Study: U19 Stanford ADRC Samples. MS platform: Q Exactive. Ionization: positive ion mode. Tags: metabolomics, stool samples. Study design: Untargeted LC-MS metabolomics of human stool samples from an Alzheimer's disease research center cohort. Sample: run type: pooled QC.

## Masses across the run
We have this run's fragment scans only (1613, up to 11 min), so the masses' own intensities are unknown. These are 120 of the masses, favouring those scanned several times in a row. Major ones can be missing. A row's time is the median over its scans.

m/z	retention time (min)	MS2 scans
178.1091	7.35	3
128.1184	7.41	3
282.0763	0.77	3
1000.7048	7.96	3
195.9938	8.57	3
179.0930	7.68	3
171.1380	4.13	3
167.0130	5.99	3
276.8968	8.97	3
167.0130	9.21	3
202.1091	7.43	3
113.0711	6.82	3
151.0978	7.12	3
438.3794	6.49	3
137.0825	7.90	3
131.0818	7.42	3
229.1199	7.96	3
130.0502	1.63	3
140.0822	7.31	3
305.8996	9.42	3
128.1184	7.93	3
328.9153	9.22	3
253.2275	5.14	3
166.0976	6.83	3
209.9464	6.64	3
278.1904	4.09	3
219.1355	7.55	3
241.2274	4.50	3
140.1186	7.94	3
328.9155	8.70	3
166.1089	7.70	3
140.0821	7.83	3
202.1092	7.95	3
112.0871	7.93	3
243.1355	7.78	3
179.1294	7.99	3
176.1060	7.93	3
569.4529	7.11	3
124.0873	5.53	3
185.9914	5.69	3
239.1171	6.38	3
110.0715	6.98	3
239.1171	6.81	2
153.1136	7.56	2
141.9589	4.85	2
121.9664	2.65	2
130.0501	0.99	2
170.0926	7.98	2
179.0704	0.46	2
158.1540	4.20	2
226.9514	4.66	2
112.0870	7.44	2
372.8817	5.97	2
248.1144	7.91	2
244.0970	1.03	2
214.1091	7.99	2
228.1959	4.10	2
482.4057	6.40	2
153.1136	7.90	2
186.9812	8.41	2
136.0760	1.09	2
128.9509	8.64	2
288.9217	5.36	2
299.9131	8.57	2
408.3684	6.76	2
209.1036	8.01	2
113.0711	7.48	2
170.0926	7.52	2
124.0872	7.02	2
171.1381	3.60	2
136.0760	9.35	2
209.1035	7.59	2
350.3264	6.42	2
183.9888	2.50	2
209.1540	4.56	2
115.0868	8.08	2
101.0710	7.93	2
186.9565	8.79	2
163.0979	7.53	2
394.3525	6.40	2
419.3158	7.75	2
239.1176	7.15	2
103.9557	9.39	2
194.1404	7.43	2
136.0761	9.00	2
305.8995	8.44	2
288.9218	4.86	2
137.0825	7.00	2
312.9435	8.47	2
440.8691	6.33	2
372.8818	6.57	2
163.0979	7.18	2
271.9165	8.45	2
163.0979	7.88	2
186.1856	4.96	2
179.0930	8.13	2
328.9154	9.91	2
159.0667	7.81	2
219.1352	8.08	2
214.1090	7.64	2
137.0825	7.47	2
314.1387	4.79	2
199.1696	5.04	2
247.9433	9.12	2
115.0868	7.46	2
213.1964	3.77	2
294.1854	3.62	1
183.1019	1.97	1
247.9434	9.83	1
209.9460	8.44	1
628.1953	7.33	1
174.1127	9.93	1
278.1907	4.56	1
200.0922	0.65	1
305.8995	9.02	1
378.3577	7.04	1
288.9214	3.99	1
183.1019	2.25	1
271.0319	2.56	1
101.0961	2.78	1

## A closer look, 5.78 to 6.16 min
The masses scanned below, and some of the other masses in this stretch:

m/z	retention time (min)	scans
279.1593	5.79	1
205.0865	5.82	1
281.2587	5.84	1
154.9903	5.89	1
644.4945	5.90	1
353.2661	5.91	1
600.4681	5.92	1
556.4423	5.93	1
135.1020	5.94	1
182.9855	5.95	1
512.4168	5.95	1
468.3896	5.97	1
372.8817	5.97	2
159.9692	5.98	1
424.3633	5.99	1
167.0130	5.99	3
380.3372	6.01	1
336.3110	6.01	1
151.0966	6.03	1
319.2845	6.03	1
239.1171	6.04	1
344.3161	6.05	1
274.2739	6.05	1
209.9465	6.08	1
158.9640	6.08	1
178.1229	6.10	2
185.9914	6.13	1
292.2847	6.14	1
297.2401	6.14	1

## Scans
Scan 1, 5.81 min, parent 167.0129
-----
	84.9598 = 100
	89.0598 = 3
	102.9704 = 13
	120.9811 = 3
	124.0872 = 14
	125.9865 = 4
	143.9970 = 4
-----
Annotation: Reads as inorganic or metal-containing ion.

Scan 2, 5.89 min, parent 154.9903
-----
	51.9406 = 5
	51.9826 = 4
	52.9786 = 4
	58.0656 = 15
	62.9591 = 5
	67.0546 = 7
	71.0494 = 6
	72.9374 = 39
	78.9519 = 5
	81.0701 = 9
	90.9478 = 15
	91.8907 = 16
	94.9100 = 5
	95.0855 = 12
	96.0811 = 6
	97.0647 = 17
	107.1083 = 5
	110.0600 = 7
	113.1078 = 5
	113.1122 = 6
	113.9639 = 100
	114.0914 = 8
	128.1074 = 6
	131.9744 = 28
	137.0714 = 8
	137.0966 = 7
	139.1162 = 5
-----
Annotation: Probably not a sample metabolite as such: iron adduct ion, FeC4H7N2O+.

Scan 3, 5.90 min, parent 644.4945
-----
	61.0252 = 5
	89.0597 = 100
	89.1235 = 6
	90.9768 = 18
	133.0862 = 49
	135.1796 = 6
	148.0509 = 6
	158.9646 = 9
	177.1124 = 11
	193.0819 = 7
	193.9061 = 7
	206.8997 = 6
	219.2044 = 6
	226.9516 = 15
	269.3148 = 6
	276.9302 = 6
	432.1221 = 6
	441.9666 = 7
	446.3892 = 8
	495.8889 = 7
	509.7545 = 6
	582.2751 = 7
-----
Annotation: Likely formula C32H66O11 ([M+NH4]+, ion C32H70NO11+). Likely class: Organooxygen compounds. This scan alone may not settle the call.
Structure candidates for C32H66O11 [M+NH4]+, most likely first:
  CCCCCCCCCCCCOCCOCCOCCOCCOCCOCCOCCOCCOCCOCCO 0.30
  CC(C)CC(C)CC(CC(C)C)OCCOCCOCCOCCOCCOCCOCCOCCOCCOCCO 0.05
  CCCCCCCCCCC(C)OCCOCCOCCOCCOCCOCCOCCOCCOCCOCCO (in silico) 0.03
  other 0.62

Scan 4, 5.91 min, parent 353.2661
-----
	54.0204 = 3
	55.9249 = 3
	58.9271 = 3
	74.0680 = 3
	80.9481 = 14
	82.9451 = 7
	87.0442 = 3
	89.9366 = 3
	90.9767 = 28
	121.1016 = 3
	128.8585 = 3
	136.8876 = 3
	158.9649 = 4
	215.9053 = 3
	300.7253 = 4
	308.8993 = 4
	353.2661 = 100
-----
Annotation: By mass alone: 121.1016 C9H13+, 87.0442 C4H7O2+.

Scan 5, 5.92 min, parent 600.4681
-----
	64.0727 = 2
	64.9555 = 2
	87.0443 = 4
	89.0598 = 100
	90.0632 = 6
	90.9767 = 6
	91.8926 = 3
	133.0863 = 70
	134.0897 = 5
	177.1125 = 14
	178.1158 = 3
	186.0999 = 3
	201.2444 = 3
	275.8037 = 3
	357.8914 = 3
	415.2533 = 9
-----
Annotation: Assigned ions: 133.0863 C6H13O3+, 89.0598 C4H9O2+. [M+NH4]+ of C30H62O10; probably Polidocanol, CCCCCCCCCCCCOCCOCCOCCOCCOCCOCCOCCOCCOCCO or a near isomer.

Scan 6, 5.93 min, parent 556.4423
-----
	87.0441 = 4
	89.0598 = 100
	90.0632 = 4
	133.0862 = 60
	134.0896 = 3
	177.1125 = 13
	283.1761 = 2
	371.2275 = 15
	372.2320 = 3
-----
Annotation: Fragment formulas: 371.2275 C16H35O9+, 177.1125 C8H17O4+, 133.0862 C6H13O3+, 89.0598 C4H9O2+, 87.0441 C4H7O2+. [M+NH4]+ of C28H58O9; probably Octaethylene glycol monododecyl ether, CCCCCCCCCCCCOCCOCCOCCOCCOCCOCCOCCOCCO or a near isomer.

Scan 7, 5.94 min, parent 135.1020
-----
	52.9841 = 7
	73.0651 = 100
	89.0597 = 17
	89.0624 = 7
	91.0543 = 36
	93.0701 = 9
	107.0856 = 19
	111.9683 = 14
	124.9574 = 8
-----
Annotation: Likely 2-(2-Ethoxyethoxy)ethanol, CCOCCOCCO (C6H14O3, [M+H]+).
Structure candidates for C6H14O3 [M+H]+, most likely first:
  2-(2-Ethoxyethoxy)ethanol, CCOCCOCCO 0.81
  other 0.19

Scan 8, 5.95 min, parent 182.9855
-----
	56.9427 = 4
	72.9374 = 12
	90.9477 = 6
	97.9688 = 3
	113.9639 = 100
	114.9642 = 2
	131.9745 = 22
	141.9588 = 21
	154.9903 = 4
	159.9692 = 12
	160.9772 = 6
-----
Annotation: Reads as inorganic or metal-containing ion.

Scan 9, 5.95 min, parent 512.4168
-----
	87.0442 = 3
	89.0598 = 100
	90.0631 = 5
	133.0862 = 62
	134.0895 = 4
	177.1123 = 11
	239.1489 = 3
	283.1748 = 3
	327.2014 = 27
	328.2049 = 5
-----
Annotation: Likely formula C26H54O8 ([M+NH4]+, ion C26H58NO8+).

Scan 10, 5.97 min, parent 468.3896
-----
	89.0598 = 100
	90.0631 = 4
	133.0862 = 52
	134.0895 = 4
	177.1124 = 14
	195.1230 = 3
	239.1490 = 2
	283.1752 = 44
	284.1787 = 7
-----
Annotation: Likely formula C24H50O7 ([M+NH4]+, ion C24H54NO7+). Likely class: Organooxygen compounds.
Structure candidates for C24H50O7 [M+NH4]+, most likely first:
  Hexaethylene glycol monododecyl ether, CCCCCCCCCCCCOCCOCCOCCOCCOCCOCCO 0.38
  CCCCCCCCCCC(C)OCCOCCOCCOCCOCCOCCO (in silico) 0.05
  other 0.57

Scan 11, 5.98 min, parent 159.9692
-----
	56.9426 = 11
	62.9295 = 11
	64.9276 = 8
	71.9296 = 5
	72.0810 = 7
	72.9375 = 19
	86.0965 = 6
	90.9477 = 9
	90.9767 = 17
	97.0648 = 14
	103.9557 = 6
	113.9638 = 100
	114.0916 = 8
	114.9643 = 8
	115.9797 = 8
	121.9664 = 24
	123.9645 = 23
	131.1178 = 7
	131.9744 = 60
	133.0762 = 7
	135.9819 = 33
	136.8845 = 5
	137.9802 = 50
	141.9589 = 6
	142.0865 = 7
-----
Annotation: Reads as inorganic or metal-containing ion.

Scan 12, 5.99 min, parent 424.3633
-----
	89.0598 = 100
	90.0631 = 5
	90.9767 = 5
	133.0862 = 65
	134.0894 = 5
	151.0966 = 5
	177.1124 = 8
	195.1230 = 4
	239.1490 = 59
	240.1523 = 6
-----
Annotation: Peaks explained: 239.1490 C10H23O6+, 195.1230 C8H19O5+, 151.0966 C6H15O4+. [M+NH4]+ of C22H46O6; probably Laureth-5, CCCCCCCCCCCCOCCOCCOCCOCCOCCO or a near isomer.
Structure candidates for C22H46O6 [M+NH4]+, most likely first:
  Laureth-5, CCCCCCCCCCCCOCCOCCOCCOCCOCCO 0.49
  CCCCCCCCCCC(C)OCCOCCOCCOCCOCCO 0.17
  CCCCCCCCCC(CC)OCCOCCOCCOCCOCCO 0.09
  CCCCCCCC(CCCC)OCCOCCOCCOCCOCCO 0.04
  other 0.21

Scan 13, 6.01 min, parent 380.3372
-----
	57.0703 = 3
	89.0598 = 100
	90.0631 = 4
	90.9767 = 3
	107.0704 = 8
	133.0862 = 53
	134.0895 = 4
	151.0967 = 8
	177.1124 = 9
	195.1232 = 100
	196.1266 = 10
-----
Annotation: Assigned product ions: 195.1232 C8H19O5+, 151.0967 C6H15O4+. Tentatively 3,6,9,12-Tetraoxatetracosan-1-ol, CCCCCCCCCCCCOCCOCCOCCOCCO or a related isomer (C20H42O5, [M+NH4]+).

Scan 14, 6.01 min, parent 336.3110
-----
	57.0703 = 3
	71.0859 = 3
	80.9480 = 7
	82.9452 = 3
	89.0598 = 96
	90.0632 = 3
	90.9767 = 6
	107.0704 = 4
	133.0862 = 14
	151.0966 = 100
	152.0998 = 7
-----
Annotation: [M+NH4]+ of C18H38O4; probably Triethylene Glycol Monododecyl Ether, CCCCCCCCCCCCOCCOCCOCCO or a near isomer.

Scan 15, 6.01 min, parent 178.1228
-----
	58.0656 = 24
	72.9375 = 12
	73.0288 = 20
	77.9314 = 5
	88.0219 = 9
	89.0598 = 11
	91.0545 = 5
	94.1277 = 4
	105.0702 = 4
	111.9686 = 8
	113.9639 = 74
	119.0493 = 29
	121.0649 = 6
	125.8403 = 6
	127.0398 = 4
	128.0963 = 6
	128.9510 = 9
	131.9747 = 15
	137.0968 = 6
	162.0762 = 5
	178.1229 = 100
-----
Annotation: Fragment formulas: 119.0493 C8H7O+, 58.0656 C3H8N+. Best ion formula, uncertain: C11H16NO+.

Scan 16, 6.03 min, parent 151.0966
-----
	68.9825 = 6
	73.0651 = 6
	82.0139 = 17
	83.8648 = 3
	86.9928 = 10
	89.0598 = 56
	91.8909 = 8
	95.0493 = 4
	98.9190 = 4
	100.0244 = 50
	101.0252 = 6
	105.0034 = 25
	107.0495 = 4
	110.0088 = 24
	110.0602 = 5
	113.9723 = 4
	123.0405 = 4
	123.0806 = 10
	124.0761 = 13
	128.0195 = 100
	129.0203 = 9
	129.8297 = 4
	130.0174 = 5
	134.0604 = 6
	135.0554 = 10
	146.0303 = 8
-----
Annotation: Peaks explained: 89.0598 C4H9O2+, 73.0651 C4H9O+. Composition C6H15O4+; not identified further. Much of the strong signal is not assigned to this ion.

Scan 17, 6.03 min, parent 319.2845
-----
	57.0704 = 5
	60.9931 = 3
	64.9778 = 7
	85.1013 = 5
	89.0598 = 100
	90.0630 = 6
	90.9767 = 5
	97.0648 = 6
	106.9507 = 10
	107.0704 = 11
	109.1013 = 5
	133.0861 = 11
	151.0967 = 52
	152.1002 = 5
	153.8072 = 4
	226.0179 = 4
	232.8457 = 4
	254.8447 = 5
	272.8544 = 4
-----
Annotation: Elutes with scan 14, and the two masses fit one molecule, C18H38O4, as [M+NH4]+ there and [M+H]+ here. Fragment formulas: 151.0967 C6H15O4+, 107.0704 C4H11O3+, 85.1013 C6H13+, 57.0704 C4H9+. Formula C18H38O4, ion [M+H]+. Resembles Triethylene Glycol Monododecyl Ether (CCCCCCCCCCCCOCCOCCOCCO) but not peak for peak; possibly an isomer. Chain isomers are possible.

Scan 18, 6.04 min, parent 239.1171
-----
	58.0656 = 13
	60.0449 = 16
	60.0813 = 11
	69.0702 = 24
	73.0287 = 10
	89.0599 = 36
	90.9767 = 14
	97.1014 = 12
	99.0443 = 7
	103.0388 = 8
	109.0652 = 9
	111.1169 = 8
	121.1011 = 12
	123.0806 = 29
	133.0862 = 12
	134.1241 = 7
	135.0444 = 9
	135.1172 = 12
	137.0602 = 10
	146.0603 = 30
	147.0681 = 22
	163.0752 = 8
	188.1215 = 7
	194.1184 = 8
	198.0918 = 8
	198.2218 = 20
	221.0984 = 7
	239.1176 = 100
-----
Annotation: Best ion formula, uncertain: C15H15N2O+. This spectrum alone may not be enough to confirm it.

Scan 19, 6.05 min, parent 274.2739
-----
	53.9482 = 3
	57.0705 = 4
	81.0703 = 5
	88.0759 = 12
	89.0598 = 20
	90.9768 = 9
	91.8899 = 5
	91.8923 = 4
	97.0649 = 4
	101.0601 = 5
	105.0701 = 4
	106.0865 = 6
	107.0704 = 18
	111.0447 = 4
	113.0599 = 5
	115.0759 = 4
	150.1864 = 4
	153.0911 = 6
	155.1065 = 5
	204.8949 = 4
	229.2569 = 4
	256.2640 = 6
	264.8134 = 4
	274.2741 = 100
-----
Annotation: Fragments: 256.2640 C16H34NO+, 106.0865 C4H12NO2+, 101.0601 C5H9O2+, 88.0759 C4H10NO+, 81.0703 C6H9+, 57.0705 C4H9+. Composition C16H36NO2+; not identified further.

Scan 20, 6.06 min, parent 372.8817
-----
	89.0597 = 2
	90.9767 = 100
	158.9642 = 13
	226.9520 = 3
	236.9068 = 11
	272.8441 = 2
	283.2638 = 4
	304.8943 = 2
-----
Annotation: Reads as inorganic or metal-containing ion.

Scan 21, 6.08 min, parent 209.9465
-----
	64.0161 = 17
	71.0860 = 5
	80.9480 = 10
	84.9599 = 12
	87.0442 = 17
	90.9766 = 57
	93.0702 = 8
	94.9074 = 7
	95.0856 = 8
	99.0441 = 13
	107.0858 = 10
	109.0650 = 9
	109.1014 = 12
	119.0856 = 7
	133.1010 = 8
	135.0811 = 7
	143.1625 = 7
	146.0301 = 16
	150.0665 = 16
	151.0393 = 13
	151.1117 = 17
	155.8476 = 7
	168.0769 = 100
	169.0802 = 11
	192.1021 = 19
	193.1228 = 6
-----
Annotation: Unknown.

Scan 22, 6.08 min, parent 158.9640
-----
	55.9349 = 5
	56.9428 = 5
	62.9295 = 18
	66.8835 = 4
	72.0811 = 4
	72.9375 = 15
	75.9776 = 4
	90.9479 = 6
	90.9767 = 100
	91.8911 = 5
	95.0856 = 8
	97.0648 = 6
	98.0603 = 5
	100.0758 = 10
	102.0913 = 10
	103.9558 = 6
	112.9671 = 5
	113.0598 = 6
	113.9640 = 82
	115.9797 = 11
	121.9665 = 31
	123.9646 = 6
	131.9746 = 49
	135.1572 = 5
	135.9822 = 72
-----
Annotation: Reads as salt cluster ion.

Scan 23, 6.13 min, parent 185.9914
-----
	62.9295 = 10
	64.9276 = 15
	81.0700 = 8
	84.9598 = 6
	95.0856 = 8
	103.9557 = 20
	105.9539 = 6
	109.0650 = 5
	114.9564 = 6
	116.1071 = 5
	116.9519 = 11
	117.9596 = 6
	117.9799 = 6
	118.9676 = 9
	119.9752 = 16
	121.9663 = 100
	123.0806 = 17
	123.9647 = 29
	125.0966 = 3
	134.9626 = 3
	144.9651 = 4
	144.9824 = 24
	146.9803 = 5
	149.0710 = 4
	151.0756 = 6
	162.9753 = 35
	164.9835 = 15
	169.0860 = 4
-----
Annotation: Reads as inorganic or metal-containing ion.

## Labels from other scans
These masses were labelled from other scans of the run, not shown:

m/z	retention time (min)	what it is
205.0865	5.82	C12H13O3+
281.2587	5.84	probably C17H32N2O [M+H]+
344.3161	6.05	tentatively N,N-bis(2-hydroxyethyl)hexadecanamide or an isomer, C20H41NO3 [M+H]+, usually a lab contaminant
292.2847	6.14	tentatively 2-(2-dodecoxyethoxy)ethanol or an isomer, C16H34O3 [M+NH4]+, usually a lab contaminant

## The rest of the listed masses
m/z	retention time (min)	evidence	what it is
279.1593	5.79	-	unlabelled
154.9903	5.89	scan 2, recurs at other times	probably an iron adduct ion (perhaps background, or a peak's tail)
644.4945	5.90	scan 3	probably C32H66O11 [M+NH4]+, in a PEG-type series, so probably a contaminant
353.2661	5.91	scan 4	unlabelled
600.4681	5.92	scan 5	likely Polidocanol or an isomer, C30H62O10 [M+NH4]+, usually a lab contaminant
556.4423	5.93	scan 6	likely Octaethylene glycol monododecyl ether or an isomer, C28H58O9 [M+NH4]+, usually a lab contaminant
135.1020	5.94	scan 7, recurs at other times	likely 2-(2-Ethoxyethoxy)ethanol, C6H14O3 [M+H]+, usually a lab contaminant (perhaps background, or a peak's tail)
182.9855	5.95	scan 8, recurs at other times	probably an inorganic or metal-containing ion (perhaps background, or a peak's tail)
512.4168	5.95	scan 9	probably C26H54O8 [M+NH4]+, in a PEG-type series, so probably a contaminant
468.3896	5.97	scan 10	probably C24H50O7 [M+NH4]+, in a PEG-type series, so probably a contaminant
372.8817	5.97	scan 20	probably an inorganic or metal-containing ion
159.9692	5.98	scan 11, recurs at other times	probably an inorganic or metal-containing ion (perhaps background, or a peak's tail)
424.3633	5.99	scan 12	likely Laureth-5 or an isomer, C22H46O6 [M+NH4]+, usually a lab contaminant
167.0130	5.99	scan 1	probably an inorganic or metal-containing ion
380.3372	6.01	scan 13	tentatively 3,6,9,12-Tetraoxatetracosan-1-ol or an isomer, C20H42O5 [M+NH4]+, usually a lab contaminant
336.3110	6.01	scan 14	likely Triethylene Glycol Monododecyl Ether or an isomer, C18H38O4 [M+NH4]+, usually a lab contaminant
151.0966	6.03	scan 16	probably C6H15O4+ (the spectrum may be mixed)
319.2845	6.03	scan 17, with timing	probably [M+H]+ of the molecule that gives 336.3110 (likely Triethylene Glycol Monododecyl Ether or an isomer), usually a lab contaminant
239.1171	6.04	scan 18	tentatively C15H15N2O+
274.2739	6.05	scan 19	probably C16H36NO2+
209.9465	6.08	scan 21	unlabelled
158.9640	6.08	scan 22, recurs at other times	probably a salt cluster ion (perhaps background, or a peak's tail)
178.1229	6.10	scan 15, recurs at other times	tentatively C11H16NO+ (perhaps background, or a peak's tail)
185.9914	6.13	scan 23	probably an inorganic or metal-containing ion
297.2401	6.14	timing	probably [M+Na]+ of the molecule that gives 292.2847 (tentatively 2-(2-dodecoxyethoxy)ethanol or an isomer), usually a lab contaminant

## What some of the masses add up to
- At 6.01 min, 2 masses probably come from one molecule, likely Triethylene Glycol Monododecyl Ether or an isomer (C18H38O4), usually a lab contaminant: 336.3110 [M+NH4]+ and 319.2845 [M+H]+.
- At 6.14 min, 2 masses probably come from one molecule, tentatively 2-(2-dodecoxyethoxy)ethanol or an isomer (C16H34O3), usually a lab contaminant: 292.2847 [M+NH4]+ and 297.2401 [M+Na]+.